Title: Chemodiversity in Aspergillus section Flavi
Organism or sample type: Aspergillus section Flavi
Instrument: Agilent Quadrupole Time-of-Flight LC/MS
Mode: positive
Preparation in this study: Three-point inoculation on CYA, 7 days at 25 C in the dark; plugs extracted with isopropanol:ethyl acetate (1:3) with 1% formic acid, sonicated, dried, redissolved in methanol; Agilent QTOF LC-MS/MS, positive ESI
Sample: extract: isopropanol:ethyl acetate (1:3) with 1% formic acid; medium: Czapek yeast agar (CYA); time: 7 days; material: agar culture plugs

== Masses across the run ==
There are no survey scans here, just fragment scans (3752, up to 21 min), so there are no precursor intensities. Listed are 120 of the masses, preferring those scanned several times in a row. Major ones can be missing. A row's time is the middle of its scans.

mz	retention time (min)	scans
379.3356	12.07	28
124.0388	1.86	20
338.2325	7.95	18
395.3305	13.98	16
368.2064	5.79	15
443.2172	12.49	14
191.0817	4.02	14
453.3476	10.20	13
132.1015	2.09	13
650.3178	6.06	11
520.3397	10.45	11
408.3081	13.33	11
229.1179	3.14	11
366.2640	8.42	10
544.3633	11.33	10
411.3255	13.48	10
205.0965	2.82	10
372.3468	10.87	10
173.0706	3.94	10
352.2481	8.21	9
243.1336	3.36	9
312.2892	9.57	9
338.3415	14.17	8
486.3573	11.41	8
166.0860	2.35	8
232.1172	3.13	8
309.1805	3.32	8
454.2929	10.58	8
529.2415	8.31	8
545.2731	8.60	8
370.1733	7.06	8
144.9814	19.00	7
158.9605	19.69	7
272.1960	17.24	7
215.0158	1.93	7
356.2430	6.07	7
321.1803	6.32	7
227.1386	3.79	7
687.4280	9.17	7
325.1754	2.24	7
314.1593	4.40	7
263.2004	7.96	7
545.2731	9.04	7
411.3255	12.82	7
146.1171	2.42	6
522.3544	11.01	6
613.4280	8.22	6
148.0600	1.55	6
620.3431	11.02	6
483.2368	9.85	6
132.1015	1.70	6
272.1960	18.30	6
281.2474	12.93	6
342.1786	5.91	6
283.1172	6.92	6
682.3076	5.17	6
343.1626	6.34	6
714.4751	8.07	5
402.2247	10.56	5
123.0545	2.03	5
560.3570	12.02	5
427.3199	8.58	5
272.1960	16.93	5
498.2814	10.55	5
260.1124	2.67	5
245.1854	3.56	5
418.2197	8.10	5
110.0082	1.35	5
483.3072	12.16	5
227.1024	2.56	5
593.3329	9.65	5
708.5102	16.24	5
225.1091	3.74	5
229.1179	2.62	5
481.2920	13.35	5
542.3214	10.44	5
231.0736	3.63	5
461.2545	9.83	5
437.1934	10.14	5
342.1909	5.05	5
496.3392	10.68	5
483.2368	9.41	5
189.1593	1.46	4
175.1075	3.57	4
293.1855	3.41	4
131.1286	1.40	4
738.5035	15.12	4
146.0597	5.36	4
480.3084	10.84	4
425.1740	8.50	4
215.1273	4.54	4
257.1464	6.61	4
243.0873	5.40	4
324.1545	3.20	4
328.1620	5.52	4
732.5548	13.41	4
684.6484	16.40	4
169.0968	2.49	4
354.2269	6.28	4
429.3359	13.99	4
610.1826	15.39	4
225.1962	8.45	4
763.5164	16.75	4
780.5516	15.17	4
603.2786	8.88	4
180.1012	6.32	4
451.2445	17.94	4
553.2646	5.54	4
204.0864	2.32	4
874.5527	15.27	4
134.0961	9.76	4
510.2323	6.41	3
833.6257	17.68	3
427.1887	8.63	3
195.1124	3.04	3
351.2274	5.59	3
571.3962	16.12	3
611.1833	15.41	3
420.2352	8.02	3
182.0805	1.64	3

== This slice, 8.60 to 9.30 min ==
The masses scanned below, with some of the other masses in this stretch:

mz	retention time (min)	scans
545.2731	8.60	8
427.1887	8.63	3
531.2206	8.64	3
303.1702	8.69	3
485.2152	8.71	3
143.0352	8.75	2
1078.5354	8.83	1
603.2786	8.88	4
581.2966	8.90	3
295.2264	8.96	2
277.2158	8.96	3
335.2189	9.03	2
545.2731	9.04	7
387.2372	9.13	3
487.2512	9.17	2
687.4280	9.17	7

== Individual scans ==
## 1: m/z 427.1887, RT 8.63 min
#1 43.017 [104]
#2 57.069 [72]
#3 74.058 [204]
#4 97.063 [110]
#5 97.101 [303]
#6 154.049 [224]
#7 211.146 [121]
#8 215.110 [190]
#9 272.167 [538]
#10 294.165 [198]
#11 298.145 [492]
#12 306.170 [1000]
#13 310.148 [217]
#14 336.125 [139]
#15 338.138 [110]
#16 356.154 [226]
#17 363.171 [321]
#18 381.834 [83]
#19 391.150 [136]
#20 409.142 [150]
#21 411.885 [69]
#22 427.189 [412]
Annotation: Neutral losses: CH2O2 + H2O to 363.171, C3H9NO2 to 336.125, C5H7NO3 to 298.145. Fragments with one fitting formula: 97.101 C7H13+, 57.069 C4H9+, 43.017 C2H3O+.

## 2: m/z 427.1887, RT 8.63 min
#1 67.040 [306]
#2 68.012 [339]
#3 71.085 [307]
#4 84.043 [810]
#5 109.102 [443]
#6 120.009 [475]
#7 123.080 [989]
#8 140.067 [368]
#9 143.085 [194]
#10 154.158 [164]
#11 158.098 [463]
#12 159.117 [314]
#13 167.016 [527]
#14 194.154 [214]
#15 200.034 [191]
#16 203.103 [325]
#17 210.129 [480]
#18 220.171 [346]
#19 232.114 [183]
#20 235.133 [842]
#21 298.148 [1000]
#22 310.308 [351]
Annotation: Neutral losses: C5H7NO3 to 298.148. Fragments with one fitting formula: 159.117 C12H15+, 154.158 C10H20N+, 143.085 C11H11+, 109.102 C8H13+, 84.043 C4H6NO+, 71.085 C5H11+. Commonly read as 84.043 (glutamate or glutamine fragment), though other structures fit.

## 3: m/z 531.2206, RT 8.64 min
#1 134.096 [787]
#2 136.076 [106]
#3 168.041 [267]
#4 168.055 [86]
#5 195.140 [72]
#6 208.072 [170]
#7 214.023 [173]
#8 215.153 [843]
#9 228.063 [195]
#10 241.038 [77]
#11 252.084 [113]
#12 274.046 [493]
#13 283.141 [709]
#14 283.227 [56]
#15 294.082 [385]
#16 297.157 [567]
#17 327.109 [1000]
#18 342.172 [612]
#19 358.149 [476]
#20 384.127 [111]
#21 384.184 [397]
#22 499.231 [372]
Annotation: Fragments with one fitting formula: 168.055 C10H6N3+, 136.076 C8H10NO+, 134.096 C9H12N+.

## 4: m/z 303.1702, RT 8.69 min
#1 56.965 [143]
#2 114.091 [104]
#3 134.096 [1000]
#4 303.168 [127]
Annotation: Best ion formula, uncertain: C17H23N2O3+.
Peak formulas, by exact mass: 114.091 = C6H12NO+ (C11H11NO2 lost) | 134.096 = C9H12N+ (C8H11NO3 lost) | 303.168 = precursor

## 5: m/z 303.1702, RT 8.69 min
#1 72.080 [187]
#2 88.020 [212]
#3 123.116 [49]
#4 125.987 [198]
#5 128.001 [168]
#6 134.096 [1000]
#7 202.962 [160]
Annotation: C17H23N2O3+; most likely C17H24N2O4 as [M+H-H2O]+. No structure assigned. This scan alone may not settle the call.
Peak formulas, by exact mass: 72.080 = C4H10N+ | 123.116 = C9H15+ (C8H8N2O3 lost) | 134.096 = C9H12N+ (C8H11NO3 lost)
Candidates for C17H24N2O4 [M+H-H2O]+, with the chance of each: CC(=O)NC(C(=O)N(C)C(Cc1ccccc1)C(=O)O)C(C)C (in silico) (17%) | other (83%)

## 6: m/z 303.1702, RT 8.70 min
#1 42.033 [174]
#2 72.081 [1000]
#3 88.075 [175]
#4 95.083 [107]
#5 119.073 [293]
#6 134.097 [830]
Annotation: Composition C17H23N2O3+; not identified further.
Peak formulas, by exact mass: 42.033 = C2H4N+ | 72.081 = C4H10N+ | 88.075 = C4H10NO+ | 119.073 = C8H9N+•

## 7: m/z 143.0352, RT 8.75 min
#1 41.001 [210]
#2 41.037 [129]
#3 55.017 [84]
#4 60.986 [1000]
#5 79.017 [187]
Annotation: Fragments with one fitting formula: 79.017 C5H3O+, 55.017 C3H3O+.

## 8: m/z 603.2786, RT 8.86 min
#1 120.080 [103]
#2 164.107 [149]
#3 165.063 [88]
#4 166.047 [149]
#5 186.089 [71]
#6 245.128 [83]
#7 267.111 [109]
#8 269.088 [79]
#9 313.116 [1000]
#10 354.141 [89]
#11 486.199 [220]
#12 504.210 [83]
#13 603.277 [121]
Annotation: Fragments with one fitting formula: 164.107 C10H14NO+, 120.080 C8H10N+.

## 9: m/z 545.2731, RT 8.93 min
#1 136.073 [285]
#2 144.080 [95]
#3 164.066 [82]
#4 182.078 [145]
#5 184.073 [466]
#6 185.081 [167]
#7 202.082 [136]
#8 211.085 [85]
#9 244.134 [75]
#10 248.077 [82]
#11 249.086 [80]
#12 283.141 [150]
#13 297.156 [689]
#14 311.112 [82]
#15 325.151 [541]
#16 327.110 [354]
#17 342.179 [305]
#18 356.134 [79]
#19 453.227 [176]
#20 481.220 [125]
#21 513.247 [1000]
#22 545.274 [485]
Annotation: Neutral losses: CH4O to 513.247. Fragments with one fitting formula: 144.080 C10H10N+.

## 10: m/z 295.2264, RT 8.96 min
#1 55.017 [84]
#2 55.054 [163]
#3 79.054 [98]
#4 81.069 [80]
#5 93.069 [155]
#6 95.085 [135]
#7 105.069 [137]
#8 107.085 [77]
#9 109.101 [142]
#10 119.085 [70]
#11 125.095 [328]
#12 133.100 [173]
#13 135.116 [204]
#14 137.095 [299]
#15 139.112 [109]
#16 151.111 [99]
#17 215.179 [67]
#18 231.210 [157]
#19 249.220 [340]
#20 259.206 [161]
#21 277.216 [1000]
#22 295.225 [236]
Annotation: C18H31O3+; most likely C18H30O3 as [M+H]+. No structure assigned.
Peak formulas, by exact mass: 55.017 = C3H3O+ | 55.054 = C4H7+ | 79.054 = C6H7+ | 81.069 = C6H9+ | 93.069 = C7H9+ | 95.085 = C7H11+ | 105.069 = C8H9+ (C10H22O3 lost) | 107.085 = C8H11+ (C10H20O3 lost) | 109.101 = C8H13+ (C10H18O3 lost) | 119.085 = C9H11+ (C9H20O3 lost) | 125.095 = C8H13O+ (C10H18O2 lost) | 133.100 = C10H13+ (C8H18O3 lost) | 135.116 = C10H15+ (C8H16O3 lost) | 137.095 = C9H13O+ (C9H18O2 lost) | 139.112 = C9H15O+ (C9H16O2 lost) | 151.111 = C10H15O+ (C8H16O2 lost) | 215.179 = C16H23+ | 231.210 = C17H27+ (CH2O2 + H2O lost) | 249.220 = C17H29O+ (CH2O2 lost) | 259.206 = C18H27O+ (2 H2O lost) | 277.216 = C18H29O2+ (H2O lost) | 295.225 = precursor

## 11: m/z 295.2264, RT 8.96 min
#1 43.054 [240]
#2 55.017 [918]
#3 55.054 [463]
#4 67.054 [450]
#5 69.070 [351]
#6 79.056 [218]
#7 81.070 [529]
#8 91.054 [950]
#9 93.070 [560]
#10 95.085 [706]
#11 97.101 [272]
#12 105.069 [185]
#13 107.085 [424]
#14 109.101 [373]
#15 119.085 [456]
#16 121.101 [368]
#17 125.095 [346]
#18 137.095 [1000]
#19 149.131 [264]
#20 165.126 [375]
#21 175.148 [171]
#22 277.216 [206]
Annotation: C18H31O3+; most likely C18H30O3 as [M+H]+. No structure assigned.
Peak formulas, by exact mass: 43.054 = C3H7+ | 55.017 = C3H3O+ | 55.054 = C4H7+ | 67.054 = C5H7+ | 69.070 = C5H9+ | 81.070 = C6H9+ | 91.054 = C7H7+ | 93.070 = C7H9+ | 95.085 = C7H11+ | 97.101 = C7H13+ (C11H18O3 lost) | 107.085 = C8H11+ (C10H20O3 lost) | 109.101 = C8H13+ (C10H18O3 lost) | 119.085 = C9H11+ (C9H20O3 lost) | 121.101 = C9H13+ (C9H18O3 lost) | 125.095 = C8H13O+ (C10H18O2 lost) | 137.095 = C9H13O+ (C9H18O2 lost) | 149.131 = C11H17+ (C7H14O3 lost) | 175.148 = C13H19+ (C5H12O3 lost) | 277.216 = C18H29O2+ (H2O lost)

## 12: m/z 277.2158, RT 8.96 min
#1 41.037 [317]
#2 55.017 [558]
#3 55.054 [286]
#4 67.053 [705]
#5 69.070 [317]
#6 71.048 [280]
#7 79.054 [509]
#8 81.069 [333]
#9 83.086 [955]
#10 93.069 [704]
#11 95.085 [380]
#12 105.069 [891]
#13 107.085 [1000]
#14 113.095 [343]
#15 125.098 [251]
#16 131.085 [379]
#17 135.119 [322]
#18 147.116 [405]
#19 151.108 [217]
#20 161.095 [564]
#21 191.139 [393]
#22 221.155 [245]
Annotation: Comes out with scan 10, and the two masses fit one molecule, C18H30O3, as [M+H]+ there and [M+H-H2O]+ here. That would make the ion C18H29O2+.
Peak formulas, by exact mass: 55.017 = C3H3O+ | 55.054 = C4H7+ | 67.053 = C5H7+ | 69.070 = C5H9+ | 71.048 = C4H7O+ | 79.054 = C6H7+ (C12H22O2 lost) | 81.069 = C6H9+ (C12H20O2 lost) | 83.086 = C6H11+ (C12H18O2 lost) | 93.069 = C7H9+ (C11H20O2 lost) | 95.085 = C7H11+ (C11H18O2 lost) | 105.069 = C8H9+ (C10H20O2 lost) | 107.085 = C8H11+ (C10H18O2 lost) | 131.085 = C10H11+ (C8H18O2 lost) | 147.116 = C11H15+ (C7H14O2 lost) | 161.095 = C11H13O+ (C7H16O lost)

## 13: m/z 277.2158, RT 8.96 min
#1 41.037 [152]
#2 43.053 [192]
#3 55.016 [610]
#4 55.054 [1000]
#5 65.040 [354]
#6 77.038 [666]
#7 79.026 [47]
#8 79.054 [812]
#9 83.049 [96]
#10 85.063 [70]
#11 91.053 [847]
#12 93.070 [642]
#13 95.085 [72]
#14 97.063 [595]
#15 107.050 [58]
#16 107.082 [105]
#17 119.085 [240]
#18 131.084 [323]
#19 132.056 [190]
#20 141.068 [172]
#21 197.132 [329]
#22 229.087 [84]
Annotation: Comes out with scan 10, and the two masses fit one molecule, C18H30O3, as [M+H]+ there and [M+H-H2O]+ here. So this ion is probably C18H29O2+.
Peak formulas, by exact mass: 55.054 = C4H7+ | 77.038 = C6H5+ | 79.054 = C6H7+ (C12H22O2 lost) | 83.049 = C5H7O+ (C13H22O lost) | 93.070 = C7H9+ (C11H20O2 lost) | 95.085 = C7H11+ (C11H18O2 lost) | 119.085 = C9H11+ (C9H18O2 lost) | 131.084 = C10H11+ (C8H18O2 lost) | 197.132 = C15H17+

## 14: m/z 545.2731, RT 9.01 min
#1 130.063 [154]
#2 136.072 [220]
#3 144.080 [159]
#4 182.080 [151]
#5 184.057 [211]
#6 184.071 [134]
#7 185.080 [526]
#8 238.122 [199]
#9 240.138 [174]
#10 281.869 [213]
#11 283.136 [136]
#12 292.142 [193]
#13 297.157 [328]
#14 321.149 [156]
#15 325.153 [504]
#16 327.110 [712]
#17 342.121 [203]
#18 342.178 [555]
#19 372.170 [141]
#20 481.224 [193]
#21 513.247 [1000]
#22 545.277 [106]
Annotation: Best ion formula, uncertain: C29H38N4NaO5+.
Peak formulas, by exact mass: 136.072 = C6H11NNaO+ | 144.080 = C10H10N+ | 182.080 = C9H12NO3+ | 184.057 = C6H11NNaO4+ | 184.071 = C7H10N3O3+ | 238.122 = C16H16NO+ | 240.138 = C16H18NO+ | 283.136 = C10H20N4NaO4+ | 297.157 = C16H22N2NaO2+ | 321.149 = C21H21O3+ | 325.153 = C19H21N2O3+ | 327.110 = C19H16N2NaO2+ | 342.121 = C19H17N3NaO2+ | 342.178 = C17H25N3NaO3+ | 513.247 = C28H34N4NaO4+ (CH4O lost) | 545.277 = precursor

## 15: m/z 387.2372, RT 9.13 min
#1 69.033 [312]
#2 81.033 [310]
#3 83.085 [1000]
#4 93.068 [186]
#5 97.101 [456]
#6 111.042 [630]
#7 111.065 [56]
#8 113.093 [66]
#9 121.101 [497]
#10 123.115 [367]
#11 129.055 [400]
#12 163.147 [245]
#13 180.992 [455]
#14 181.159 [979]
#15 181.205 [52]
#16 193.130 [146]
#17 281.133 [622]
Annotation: Fragments with one fitting formula: 163.147 C12H19+, 129.055 C6H9O3+, 121.101 C9H13+, 97.101 C7H13+, 83.085 C6H11+, 69.033 C4H5O+.

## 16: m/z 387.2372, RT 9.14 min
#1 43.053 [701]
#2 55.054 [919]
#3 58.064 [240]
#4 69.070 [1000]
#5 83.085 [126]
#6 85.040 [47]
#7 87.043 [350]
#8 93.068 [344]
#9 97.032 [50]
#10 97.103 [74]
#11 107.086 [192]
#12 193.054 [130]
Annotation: Best ion formula, uncertain: C20H35O7+.
Peak formulas, by exact mass: 43.053 = C3H7+ | 55.054 = C4H7+ | 69.070 = C5H9+ | 83.085 = C6H11+ | 87.043 = C4H7O2+ | 107.086 = C8H11+

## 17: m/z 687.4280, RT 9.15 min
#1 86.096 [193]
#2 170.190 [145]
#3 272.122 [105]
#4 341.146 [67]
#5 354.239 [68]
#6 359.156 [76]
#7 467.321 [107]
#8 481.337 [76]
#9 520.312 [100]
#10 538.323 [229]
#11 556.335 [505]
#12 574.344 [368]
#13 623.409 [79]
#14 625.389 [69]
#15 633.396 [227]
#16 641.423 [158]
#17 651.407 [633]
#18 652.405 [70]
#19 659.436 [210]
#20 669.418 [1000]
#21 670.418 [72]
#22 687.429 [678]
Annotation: Neutral losses: H2O to 669.418, CO to 659.436, 2 H2O to 651.407, 3 H2O to 633.396. Fragments with one fitting formula: 170.190 C11H24N+, 86.096 C5H12N+. Commonly read as 86.096 (leucine or isoleucine immonium), though other structures fit.

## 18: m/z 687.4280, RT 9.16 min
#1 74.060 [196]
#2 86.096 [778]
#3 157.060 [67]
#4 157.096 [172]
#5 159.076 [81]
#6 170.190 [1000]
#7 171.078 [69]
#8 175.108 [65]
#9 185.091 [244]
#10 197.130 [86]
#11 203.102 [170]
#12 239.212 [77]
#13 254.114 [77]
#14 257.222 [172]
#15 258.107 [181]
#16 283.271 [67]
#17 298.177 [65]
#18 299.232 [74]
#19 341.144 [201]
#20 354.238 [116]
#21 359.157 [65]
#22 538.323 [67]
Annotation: Fragments with one fitting formula: 170.190 C11H24N+, 157.060 C6H9N2O3+, 86.096 C5H12N+, 74.060 C3H8NO+. Commonly read as 86.096 (leucine or isoleucine immonium), though other structures fit.

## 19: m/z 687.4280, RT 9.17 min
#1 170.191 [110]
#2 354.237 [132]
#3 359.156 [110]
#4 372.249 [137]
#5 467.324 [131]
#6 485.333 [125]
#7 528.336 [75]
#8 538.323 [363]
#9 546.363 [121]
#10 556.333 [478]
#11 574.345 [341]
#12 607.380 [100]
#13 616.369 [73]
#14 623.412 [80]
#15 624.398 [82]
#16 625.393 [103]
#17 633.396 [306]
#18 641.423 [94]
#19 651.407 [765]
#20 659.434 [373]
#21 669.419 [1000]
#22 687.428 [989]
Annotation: Neutral losses: H2O to 669.419, CO to 659.434, 2 H2O to 651.407, 3 H2O to 633.396.

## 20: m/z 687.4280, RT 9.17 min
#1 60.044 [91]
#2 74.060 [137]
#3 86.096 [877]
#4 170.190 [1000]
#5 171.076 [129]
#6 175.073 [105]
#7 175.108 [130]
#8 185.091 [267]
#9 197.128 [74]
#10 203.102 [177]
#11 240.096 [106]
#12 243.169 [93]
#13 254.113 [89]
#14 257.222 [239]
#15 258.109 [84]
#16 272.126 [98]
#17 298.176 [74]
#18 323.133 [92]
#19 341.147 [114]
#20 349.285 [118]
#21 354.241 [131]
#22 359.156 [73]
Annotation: Fragments with one fitting formula: 171.076 C7H11N2O3+, 170.190 C11H24N+, 86.096 C5H12N+, 74.060 C3H8NO+, 60.044 C2H6NO+. Commonly read as 86.096 (leucine or isoleucine immonium), though other structures fit.

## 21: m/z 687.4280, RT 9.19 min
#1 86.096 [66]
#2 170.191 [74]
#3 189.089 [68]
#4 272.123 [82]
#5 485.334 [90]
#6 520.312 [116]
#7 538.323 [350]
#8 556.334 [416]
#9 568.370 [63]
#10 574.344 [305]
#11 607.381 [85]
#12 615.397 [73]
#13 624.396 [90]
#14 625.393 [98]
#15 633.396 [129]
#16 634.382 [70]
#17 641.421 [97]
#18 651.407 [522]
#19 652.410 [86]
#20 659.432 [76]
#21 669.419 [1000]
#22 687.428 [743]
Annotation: Neutral losses: H2O to 669.419, 2 H2O to 651.407, 3 H2O to 633.396. Fragments with one fitting formula: 170.191 C11H24N+, 86.096 C5H12N+.

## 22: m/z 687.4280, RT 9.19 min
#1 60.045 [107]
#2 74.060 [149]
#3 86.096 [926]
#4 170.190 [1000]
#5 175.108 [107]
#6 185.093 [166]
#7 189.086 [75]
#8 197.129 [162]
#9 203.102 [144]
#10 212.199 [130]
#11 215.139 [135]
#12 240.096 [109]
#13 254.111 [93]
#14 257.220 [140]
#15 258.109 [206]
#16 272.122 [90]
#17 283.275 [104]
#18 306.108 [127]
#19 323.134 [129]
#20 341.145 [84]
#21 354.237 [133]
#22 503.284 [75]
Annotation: Fragments with one fitting formula: 170.190 C11H24N+, 86.096 C5H12N+, 74.060 C3H8NO+, 60.045 C2H6NO+. Commonly read as 86.096 (leucine or isoleucine immonium), though other structures fit.

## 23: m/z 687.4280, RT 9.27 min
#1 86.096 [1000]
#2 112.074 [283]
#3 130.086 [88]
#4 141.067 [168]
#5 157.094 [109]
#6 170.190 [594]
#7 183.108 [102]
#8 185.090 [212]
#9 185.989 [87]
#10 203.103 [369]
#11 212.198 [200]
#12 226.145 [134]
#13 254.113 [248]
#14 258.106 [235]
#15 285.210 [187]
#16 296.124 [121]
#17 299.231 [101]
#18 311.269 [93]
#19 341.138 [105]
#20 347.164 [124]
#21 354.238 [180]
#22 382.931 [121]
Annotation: Fragments with one fitting formula: 170.190 C11H24N+, 130.086 C6H12NO2+, 86.096 C5H12N+. Commonly read as 86.096 (leucine or isoleucine immonium), though other structures fit.

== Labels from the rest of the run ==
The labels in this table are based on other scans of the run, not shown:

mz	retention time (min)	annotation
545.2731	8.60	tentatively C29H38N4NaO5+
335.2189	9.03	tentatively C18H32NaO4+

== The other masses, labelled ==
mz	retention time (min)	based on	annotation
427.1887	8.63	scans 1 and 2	unknown
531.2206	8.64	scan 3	unknown
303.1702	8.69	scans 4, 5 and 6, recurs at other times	probably C17H24N2O4 [M+H-H2O]+ (perhaps background, or a peak's tail)
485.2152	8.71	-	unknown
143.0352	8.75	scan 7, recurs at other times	unknown (perhaps background, or a peak's tail)
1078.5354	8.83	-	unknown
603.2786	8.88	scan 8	unknown
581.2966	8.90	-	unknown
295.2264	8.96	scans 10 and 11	probably C18H30O3 [M+H]+
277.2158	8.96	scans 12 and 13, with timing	probably [M+H-H2O]+ of the molecule that gives 295.2264 (C18H30O3)
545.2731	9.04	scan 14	tentatively C29H38N4NaO5+
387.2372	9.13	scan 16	tentatively C20H35O7+
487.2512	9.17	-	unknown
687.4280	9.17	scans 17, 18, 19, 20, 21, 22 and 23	unknown

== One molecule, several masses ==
- At 8.96 min, 2 masses probably come from one molecule, C18H30O3: 295.2264 [M+H]+ and 277.2158 [M+H-H2O]+.